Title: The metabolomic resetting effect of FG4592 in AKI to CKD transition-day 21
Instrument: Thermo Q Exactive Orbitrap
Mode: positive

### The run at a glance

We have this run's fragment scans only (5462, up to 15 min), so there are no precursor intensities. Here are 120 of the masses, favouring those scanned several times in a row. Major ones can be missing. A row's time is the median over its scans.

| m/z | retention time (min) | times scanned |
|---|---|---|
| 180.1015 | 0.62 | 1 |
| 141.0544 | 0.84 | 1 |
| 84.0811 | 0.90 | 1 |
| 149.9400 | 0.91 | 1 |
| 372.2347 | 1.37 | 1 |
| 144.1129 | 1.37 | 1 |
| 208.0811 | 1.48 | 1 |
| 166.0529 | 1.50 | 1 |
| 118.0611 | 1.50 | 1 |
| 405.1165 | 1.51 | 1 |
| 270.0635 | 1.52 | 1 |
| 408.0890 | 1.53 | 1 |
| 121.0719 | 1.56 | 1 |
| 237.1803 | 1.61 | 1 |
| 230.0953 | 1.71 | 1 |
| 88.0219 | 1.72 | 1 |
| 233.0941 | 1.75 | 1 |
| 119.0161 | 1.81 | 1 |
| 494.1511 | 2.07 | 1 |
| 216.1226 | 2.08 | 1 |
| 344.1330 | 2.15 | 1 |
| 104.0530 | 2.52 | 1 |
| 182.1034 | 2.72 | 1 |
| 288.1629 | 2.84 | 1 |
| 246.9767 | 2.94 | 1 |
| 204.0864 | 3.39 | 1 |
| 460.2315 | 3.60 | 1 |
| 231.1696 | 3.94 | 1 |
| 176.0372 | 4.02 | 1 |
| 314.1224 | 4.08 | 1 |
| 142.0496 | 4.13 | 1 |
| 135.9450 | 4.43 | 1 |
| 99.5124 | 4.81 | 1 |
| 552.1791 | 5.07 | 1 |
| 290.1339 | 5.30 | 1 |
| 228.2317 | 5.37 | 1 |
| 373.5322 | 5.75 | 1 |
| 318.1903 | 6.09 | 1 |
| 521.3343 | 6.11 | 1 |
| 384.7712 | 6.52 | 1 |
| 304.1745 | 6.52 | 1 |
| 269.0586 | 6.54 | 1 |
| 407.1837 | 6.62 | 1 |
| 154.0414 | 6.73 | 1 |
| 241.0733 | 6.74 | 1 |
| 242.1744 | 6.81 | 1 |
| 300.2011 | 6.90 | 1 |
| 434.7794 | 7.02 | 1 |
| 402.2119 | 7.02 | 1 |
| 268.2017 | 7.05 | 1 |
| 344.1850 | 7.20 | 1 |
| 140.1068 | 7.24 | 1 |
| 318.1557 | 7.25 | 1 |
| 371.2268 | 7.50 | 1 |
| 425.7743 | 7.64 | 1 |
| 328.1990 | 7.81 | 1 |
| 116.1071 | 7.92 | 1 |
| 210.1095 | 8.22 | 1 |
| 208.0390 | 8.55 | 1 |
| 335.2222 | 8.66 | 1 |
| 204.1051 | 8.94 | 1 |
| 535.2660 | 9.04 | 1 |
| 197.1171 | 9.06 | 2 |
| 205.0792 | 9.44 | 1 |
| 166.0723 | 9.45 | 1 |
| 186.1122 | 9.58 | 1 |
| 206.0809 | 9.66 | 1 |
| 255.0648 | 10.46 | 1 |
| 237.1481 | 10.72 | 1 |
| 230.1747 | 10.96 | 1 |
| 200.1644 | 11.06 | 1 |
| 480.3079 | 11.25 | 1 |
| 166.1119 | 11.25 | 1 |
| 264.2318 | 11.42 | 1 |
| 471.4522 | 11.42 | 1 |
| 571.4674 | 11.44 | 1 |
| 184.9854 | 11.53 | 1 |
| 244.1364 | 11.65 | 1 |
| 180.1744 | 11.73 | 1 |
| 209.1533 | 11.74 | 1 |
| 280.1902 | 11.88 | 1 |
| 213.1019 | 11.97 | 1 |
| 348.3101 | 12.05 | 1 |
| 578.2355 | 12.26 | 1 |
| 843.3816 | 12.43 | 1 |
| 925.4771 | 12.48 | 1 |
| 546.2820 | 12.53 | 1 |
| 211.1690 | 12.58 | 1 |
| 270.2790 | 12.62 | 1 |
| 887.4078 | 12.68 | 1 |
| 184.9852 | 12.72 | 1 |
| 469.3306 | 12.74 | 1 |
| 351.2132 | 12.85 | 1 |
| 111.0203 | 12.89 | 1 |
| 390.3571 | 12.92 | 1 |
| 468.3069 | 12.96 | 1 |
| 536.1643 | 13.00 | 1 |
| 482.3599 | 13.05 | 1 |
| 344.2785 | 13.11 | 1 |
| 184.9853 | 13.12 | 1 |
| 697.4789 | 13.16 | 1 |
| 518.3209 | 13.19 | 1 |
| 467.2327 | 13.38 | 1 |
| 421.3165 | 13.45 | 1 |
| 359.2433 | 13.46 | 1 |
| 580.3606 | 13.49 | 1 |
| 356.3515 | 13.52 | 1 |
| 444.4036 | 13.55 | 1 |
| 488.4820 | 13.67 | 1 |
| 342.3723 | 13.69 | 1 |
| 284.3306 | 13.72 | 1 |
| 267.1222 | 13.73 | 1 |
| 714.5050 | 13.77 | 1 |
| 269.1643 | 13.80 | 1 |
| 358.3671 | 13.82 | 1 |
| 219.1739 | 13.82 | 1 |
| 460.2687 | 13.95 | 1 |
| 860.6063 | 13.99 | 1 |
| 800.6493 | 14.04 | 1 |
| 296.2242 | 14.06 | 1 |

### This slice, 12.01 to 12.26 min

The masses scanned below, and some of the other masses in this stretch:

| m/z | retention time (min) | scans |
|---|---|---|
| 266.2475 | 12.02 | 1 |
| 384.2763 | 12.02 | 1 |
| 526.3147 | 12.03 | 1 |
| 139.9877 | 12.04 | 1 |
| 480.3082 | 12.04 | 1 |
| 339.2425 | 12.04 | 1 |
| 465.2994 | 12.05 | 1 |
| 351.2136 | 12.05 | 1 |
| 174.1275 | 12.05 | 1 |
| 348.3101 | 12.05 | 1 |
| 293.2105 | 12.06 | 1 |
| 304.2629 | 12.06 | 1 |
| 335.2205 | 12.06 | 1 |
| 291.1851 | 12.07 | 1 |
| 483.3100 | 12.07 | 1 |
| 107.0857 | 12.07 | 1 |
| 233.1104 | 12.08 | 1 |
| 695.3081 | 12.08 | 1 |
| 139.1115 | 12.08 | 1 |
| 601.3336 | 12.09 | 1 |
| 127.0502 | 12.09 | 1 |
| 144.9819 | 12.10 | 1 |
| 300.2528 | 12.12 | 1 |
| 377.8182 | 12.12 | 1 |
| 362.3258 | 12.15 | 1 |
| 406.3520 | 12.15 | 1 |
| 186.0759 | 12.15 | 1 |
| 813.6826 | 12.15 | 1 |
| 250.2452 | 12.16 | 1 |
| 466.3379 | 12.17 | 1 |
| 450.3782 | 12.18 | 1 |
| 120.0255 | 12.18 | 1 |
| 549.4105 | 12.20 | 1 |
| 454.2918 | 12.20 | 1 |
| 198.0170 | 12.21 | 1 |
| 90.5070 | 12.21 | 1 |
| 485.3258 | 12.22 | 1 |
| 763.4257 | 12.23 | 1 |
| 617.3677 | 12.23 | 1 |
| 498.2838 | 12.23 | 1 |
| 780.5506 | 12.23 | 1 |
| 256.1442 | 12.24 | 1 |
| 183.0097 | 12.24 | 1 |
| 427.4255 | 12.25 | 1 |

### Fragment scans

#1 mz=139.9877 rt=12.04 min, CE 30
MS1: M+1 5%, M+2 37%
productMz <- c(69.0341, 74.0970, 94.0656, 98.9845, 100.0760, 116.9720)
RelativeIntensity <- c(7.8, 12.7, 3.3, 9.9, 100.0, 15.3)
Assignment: No confident match or formula.

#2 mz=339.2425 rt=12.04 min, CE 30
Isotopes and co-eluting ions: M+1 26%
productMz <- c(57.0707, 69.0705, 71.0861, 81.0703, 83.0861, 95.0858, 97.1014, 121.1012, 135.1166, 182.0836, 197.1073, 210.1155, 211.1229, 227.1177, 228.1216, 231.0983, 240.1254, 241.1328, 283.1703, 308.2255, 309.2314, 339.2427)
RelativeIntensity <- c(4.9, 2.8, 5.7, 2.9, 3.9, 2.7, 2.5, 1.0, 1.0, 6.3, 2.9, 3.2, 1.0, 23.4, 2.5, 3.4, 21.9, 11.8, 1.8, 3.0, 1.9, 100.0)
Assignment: Tentative composition C22H31N2O+.
Peak assignments:
57.0707: C4H9+
69.0705: C5H9+
71.0861: C5H11+
81.0703: C6H9+
83.0861: C6H11+
95.0858: C7H11+
97.1014: C7H13+
121.1012: C9H13+
135.1166: C10H15+
182.0836: C12H10N2+•
197.1073: C13H13N2+
210.1155: C14H14N2+•
211.1229: C14H15N2+
227.1177: C14H15N2O+
240.1254: C15H16N2O+•
308.2255: C21H28N2+•
339.2427: C22H31N2O+ precursor

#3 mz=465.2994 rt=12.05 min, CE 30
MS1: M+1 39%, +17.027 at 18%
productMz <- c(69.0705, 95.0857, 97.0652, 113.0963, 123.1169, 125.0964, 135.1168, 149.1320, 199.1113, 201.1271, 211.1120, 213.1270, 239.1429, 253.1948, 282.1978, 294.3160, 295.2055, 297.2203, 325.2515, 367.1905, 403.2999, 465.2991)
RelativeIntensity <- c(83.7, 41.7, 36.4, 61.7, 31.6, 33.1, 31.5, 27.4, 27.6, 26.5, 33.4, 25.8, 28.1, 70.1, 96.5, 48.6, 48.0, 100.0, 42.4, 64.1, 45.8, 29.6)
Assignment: Tentative composition C30H41O4+.
Peak assignments:
69.0705: C5H9+
95.0857: C7H11+
97.0652: C6H9O+
113.0963: C7H13O+
123.1169: C9H15+
125.0964: C8H13O+
135.1168: C10H15+
149.1320: C11H17+
199.1113: C14H15O+
201.1271: C14H17O+
211.1120: C15H15O+
213.1270: C15H17O+
239.1429: C17H19O+
253.1948: C19H25+
282.1978: C20H26O+•
295.2055: C21H27O+
367.1905: C23H27O4+
403.2999: C29H39O+
465.2991: C30H41O4+ precursor

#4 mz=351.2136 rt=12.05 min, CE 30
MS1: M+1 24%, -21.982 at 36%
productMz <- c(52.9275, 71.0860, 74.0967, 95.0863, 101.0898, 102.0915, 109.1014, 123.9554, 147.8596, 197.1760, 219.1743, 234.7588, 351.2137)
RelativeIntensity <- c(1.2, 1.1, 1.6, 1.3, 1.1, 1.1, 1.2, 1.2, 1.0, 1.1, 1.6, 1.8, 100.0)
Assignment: Composition C18H32NaO5+; not identified further. This ion alone may not settle the call.

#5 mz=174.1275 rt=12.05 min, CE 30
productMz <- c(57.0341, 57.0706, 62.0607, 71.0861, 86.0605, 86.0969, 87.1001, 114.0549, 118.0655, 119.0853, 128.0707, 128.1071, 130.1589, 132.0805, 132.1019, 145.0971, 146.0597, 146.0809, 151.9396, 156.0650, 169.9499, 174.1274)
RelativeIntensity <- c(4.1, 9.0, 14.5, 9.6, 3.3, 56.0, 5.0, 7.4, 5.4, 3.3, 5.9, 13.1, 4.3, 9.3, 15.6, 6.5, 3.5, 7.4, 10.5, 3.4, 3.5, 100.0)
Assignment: Tentative composition C12H16N+. The spectrum may be mixed.
Ranked candidates for C12H15N [M+H]+:
3-(2-methylpropyl)-1H-indole, CC(C)Cc1c[nH]c2ccccc12 0.07
3-butyl-1H-indole, CCCCc1c[nH]c2ccccc12 0.06
something else 0.87
Peak assignments:
57.0706: C4H9+
71.0861: C5H11+
86.0969: C5H12N+
118.0655: C8H8N+
119.0853: C9H11+
132.0805: C9H10N+
174.1274: C12H16N+ precursor

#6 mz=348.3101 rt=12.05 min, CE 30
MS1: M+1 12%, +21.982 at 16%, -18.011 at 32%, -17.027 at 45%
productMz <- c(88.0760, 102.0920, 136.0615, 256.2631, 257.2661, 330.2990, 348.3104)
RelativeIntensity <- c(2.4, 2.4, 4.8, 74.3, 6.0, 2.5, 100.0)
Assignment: Composition C19H42NO4+; not identified further.
Peak assignments:
136.0615: C4H10NO4+
256.2631: C16H34NO+
348.3104: C19H42NO4+ precursor

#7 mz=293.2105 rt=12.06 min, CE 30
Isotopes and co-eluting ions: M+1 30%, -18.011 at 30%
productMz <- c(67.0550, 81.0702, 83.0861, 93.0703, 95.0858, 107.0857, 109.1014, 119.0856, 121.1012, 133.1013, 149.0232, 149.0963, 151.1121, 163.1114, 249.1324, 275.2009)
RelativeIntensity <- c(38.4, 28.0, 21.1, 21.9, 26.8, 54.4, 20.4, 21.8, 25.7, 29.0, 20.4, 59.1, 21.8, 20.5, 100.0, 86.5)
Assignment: Composition C18H29O3+; not identified further.
Peak assignments:
67.0550: C5H7+
81.0702: C6H9+
83.0861: C6H11+
93.0703: C7H9+
95.0858: C7H11+
107.0857: C8H11+
109.1014: C8H13+
119.0856: C9H11+
121.1012: C9H13+
133.1013: C10H13+
149.0963: C10H13O+
151.1121: C10H15O+
163.1114: C11H15O+
275.2009: C18H27O2+

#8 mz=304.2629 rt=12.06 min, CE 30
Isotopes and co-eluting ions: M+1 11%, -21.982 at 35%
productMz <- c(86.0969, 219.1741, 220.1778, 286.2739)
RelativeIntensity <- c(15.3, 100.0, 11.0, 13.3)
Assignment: C20H34NO+; most likely C20H33NO as [M+H]+. No structure assigned.
Peak assignments:
86.0969: C5H12N+
219.1741: C15H23O+

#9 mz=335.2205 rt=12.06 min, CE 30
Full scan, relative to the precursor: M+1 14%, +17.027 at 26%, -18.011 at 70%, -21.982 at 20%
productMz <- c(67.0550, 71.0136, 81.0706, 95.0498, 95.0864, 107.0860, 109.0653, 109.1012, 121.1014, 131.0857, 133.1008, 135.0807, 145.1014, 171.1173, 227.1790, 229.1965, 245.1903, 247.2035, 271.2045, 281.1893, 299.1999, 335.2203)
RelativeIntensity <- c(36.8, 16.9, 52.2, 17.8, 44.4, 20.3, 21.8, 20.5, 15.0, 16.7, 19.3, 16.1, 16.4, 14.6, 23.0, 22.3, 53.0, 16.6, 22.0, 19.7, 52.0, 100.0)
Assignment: Tentative composition C20H31O4+.
Ranked candidates for C20H32O5 [M+H-H2O]+:
Prostaglandin H2, CCCCCC(O)C=CC1C2CC(OO2)C1CC=CCCCC(=O)O 0.07
Prostaglandin E2, CCCCCC(O)C=CC1C(O)CC(=O)C1CC=CCCCC(=O)O 0.04
something else 0.89
Peak assignments:
67.0550: C5H7+
71.0136: C3H3O2+
81.0706: C6H9+
95.0498: C6H7O+
95.0864: C7H11+
107.0860: C8H11+
109.0653: C7H9O+
109.1012: C8H13+
121.1014: C9H13+
131.0857: C10H11+
133.1008: C10H13+
135.0807: C9H11O+
145.1014: C11H13+
171.1173: C13H15+
227.1790: C17H23+
245.1903: C17H25O+
335.2203: C20H31O4+ precursor

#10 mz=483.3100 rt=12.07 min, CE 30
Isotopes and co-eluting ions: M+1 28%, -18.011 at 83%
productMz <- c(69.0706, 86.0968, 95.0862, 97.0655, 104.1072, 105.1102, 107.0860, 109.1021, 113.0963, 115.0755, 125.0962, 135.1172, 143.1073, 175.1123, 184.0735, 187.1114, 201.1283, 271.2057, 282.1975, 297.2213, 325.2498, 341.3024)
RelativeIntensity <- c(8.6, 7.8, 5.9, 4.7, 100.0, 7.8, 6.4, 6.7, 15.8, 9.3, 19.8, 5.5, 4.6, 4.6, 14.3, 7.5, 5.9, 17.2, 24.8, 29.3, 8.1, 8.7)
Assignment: Tentative composition C30H43O5+. This ion alone may not settle the call.
Peak assignments:
69.0706: C5H9+
95.0862: C7H11+
97.0655: C6H9O+
107.0860: C8H11+
109.1021: C8H13+
113.0963: C7H13O+
115.0755: C6H11O2+
125.0962: C8H13O+
135.1172: C10H15+
143.1073: C8H15O2+
175.1123: C12H15O+
187.1114: C13H15O+
201.1283: C14H17O+
271.2057: C19H27O+
282.1975: C20H26O+•
297.2213: C21H29O+

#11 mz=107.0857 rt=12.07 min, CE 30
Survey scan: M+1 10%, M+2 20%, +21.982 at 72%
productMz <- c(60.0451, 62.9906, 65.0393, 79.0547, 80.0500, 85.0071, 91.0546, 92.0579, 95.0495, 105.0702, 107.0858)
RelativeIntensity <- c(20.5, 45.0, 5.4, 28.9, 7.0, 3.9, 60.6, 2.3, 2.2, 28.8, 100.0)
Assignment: Composition C8H11+; not identified further.

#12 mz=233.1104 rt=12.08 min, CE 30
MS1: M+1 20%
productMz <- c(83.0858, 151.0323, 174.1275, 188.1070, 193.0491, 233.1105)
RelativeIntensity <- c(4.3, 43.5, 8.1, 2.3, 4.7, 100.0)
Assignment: C13H17N2S+; most likely C13H16N2S as [M+H]+. No structure assigned.
Ranked candidates for C13H16N2S [M+H]+:
N-Cyclohexyl-1,3-benzothiazol-2-amine, c1ccc2sc(NC3CCCCC3)nc2c1 0.30
something else 0.70
Peak assignments:
83.0858: C6H11+
151.0323: C7H7N2S+
174.1275: C12H16N+
233.1105: C13H17N2S+ precursor

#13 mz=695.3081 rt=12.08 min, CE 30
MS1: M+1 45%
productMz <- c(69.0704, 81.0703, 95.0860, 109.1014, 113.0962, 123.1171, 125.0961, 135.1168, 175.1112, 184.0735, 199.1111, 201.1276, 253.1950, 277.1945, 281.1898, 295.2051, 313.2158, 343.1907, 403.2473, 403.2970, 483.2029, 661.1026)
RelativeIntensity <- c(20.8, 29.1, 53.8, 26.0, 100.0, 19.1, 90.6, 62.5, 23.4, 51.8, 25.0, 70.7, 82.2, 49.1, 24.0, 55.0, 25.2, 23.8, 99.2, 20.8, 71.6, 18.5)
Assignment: Low-mass fragments fit 135.1168 C10H15+, 125.0961 C8H13O+, 123.1171 C9H15+, 113.0962 C7H13O+, 109.1014 C8H13+, 95.0860 C7H11+, 81.0703 C6H9+, 69.0704 C5H9+.

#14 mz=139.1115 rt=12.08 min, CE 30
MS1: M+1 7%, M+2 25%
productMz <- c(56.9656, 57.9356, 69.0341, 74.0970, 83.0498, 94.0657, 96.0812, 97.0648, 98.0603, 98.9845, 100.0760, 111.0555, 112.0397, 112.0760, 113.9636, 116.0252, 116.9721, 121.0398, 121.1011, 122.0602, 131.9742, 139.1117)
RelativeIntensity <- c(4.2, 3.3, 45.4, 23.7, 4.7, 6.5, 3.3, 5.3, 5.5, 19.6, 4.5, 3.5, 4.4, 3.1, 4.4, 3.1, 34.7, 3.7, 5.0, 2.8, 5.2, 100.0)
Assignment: C9H15O+; most likely C9H14O as [M+H]+. No structure assigned.

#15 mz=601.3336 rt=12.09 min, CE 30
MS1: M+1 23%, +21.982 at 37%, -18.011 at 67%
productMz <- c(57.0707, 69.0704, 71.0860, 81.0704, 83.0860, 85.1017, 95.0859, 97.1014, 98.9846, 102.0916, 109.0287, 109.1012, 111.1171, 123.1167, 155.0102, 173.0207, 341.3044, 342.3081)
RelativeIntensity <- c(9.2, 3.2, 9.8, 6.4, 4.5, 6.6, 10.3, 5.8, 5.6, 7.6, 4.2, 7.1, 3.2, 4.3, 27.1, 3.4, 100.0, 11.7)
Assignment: Likely the lipid LPI 18:0 (C27H53O12P, [M+H]+).
Peak assignments:
57.0707: C4H9+
71.0860: C5H11+
81.0704: C6H9+
83.0860: C6H11+
85.1017: C6H13+
95.0859: C7H11+
97.1014: C7H13+
98.9846: H4O4P+
109.0287: C6H5O2+
109.1012: C8H13+
123.1167: C9H15+
155.0102: C3H8O5P+
341.3044: C21H41O3+

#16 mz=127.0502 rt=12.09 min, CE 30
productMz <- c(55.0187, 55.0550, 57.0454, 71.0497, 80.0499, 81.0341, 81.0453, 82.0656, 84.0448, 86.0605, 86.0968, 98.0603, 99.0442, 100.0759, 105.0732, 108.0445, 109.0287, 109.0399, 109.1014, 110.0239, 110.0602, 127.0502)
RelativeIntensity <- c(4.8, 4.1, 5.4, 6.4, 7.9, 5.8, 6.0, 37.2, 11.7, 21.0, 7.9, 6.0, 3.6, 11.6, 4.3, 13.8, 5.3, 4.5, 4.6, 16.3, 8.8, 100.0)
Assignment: C5H7N2O2+; most likely C5H6N2O2 as [M+H]+. No structure assigned. The spectrum may be mixed.

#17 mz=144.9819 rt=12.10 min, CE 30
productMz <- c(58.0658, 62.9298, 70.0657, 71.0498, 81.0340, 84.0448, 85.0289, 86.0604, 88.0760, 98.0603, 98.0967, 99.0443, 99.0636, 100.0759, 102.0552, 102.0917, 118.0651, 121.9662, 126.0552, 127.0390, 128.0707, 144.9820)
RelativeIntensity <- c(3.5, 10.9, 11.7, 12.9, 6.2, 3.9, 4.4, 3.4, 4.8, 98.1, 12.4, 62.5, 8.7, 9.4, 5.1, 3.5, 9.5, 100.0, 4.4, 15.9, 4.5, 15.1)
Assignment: Unassigned. The spectrum may be mixed.

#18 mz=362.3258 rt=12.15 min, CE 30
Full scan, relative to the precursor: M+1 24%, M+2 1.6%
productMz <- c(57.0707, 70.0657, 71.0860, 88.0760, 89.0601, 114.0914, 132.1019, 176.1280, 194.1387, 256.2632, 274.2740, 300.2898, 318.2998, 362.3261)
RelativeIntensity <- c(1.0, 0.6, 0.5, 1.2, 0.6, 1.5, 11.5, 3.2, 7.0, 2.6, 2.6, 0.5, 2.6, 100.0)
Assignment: Composition C20H44NO4+; not identified further. Class: Organooxygen compounds.
Peak assignments:
57.0707: C4H9+
70.0657: C4H8N+
71.0860: C5H11+
88.0760: C4H10NO+
114.0914: C6H12NO+
132.1019: C6H14NO2+
176.1280: C8H18NO3+
194.1387: C8H20NO4+
256.2632: C16H34NO+
274.2740: C16H36NO2+
300.2898: C18H38NO2+
318.2998: C18H40NO3+
362.3261: C20H44NO4+ precursor

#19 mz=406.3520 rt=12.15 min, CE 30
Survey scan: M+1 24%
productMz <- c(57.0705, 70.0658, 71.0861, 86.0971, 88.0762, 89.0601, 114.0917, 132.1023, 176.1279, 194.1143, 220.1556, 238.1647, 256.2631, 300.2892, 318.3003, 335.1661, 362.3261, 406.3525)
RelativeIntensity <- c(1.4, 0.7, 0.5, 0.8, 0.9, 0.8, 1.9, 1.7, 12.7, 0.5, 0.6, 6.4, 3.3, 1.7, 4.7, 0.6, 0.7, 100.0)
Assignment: Composition C22H48NO5+; not identified further.
Peak assignments:
57.0705: C4H9+
70.0658: C4H8N+
71.0861: C5H11+
86.0971: C5H12N+
88.0762: C4H10NO+
114.0917: C6H12NO+
132.1023: C6H14NO2+
176.1279: C8H18NO3+
220.1556: C10H22NO4+
238.1647: C10H24NO5+
256.2631: C16H34NO+
300.2892: C18H38NO2+
318.3003: C18H40NO3+
362.3261: C20H44NO4+
406.3525: C22H48NO5+ precursor

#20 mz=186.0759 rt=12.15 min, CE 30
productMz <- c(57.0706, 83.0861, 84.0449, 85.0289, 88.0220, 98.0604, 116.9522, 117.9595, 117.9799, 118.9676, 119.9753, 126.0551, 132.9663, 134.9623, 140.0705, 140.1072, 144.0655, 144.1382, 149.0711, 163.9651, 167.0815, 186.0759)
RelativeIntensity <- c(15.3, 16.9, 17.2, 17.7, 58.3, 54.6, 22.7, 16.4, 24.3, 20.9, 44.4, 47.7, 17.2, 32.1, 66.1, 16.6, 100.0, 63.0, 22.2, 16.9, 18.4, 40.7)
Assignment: Tentative composition C8H12NO4+. The spectrum may be mixed.

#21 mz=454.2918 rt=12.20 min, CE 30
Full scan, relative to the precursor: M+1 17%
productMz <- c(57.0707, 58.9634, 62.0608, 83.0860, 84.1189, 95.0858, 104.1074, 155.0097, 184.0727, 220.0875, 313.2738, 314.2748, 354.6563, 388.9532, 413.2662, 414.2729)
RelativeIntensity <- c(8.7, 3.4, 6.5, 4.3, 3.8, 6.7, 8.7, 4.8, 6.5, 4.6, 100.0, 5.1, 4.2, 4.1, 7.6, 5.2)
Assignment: Composition C21H45NO7P+; not identified further.
Peak assignments:
57.0707: C4H9+
62.0608: C2H8NO+
83.0860: C6H11+
95.0858: C7H11+
104.1074: C5H14NO+
155.0097: C3H8O5P+
184.0727: C5H15NO4P+
313.2738: C19H37O3+
413.2662: C19H42O7P+

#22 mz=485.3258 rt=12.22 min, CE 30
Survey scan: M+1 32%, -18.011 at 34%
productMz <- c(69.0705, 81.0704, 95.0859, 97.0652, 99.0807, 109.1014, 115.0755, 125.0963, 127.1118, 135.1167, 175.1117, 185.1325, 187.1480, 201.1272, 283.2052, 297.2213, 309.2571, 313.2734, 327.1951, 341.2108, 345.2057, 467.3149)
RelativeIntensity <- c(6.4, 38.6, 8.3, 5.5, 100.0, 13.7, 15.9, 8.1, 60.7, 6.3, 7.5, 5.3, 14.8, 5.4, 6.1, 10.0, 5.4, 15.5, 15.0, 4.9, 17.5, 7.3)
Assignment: Composition C30H45O5+; not identified further.
Peak assignments:
69.0705: C5H9+
81.0704: C6H9+
95.0859: C7H11+
97.0652: C6H9O+
99.0807: C6H11O+
109.1014: C8H13+
115.0755: C6H11O2+
125.0963: C8H13O+
127.1118: C8H15O+
135.1167: C10H15+
175.1117: C12H15O+
185.1325: C14H17+
187.1480: C14H19+
201.1272: C14H17O+
283.2052: C20H27O+
297.2213: C21H29O+
309.2571: C23H33+
313.2734: C19H37O3+
327.1951: C21H27O3+
341.2108: C22H29O3+
345.2057: C21H29O4+
467.3149: C30H43O4+

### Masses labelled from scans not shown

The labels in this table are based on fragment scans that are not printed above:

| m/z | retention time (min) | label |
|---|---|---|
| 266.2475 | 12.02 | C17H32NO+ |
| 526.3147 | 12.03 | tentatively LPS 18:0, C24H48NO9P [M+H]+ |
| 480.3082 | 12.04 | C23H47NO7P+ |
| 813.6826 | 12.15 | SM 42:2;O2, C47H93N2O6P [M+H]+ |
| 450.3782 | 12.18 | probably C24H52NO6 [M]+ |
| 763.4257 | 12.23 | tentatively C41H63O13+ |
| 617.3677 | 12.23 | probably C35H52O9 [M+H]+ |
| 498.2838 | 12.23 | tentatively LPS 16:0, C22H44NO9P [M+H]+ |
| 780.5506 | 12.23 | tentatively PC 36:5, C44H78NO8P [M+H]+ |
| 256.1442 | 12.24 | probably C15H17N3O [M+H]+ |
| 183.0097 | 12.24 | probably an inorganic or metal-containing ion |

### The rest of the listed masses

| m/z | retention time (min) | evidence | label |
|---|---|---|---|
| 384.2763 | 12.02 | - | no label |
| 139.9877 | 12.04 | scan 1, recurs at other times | no label (perhaps background, or a peak's tail) |
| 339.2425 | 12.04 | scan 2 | tentatively C22H31N2O+ |
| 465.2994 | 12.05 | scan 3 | tentatively C30H41O4+ |
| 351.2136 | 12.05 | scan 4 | probably C18H32NaO5+ |
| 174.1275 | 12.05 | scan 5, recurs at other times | tentatively C12H16N+ (the spectrum may be mixed) (perhaps background, or a peak's tail) |
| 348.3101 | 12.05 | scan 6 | C19H42NO4+ |
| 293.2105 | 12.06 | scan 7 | C18H29O3+ |
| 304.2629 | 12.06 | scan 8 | probably C20H33NO [M+H]+ |
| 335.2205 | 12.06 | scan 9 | tentatively C20H31O4+ |
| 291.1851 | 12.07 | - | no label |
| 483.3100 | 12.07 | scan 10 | tentatively C30H43O5+ |
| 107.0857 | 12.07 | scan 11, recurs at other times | probably C8H11+ (perhaps background, or a peak's tail) |
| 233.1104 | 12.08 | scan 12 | probably C13H16N2S [M+H]+ |
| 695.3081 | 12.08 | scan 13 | no label |
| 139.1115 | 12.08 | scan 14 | probably C9H14O [M+H]+ |
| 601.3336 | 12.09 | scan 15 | likely LPI 18:0, C27H53O12P [M+H]+ |
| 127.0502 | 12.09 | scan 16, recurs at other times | probably C5H6N2O2 [M+H]+ (the spectrum may be mixed) (perhaps background, or a peak's tail) |
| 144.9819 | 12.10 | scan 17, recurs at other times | no label (perhaps background, or a peak's tail) |
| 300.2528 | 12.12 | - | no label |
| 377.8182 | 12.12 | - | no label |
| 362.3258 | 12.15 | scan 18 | C20H44NO4+ |
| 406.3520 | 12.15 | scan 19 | C22H48NO5+ |
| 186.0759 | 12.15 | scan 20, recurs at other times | tentatively C8H12NO4+ (the spectrum may be mixed) (perhaps background, or a peak's tail) |
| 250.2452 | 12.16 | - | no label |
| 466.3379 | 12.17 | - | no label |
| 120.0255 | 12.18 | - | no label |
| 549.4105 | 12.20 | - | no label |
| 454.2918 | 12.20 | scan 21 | C21H45NO7P+ |
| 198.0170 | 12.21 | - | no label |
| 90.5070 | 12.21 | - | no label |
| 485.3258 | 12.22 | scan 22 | C30H45O5+ |
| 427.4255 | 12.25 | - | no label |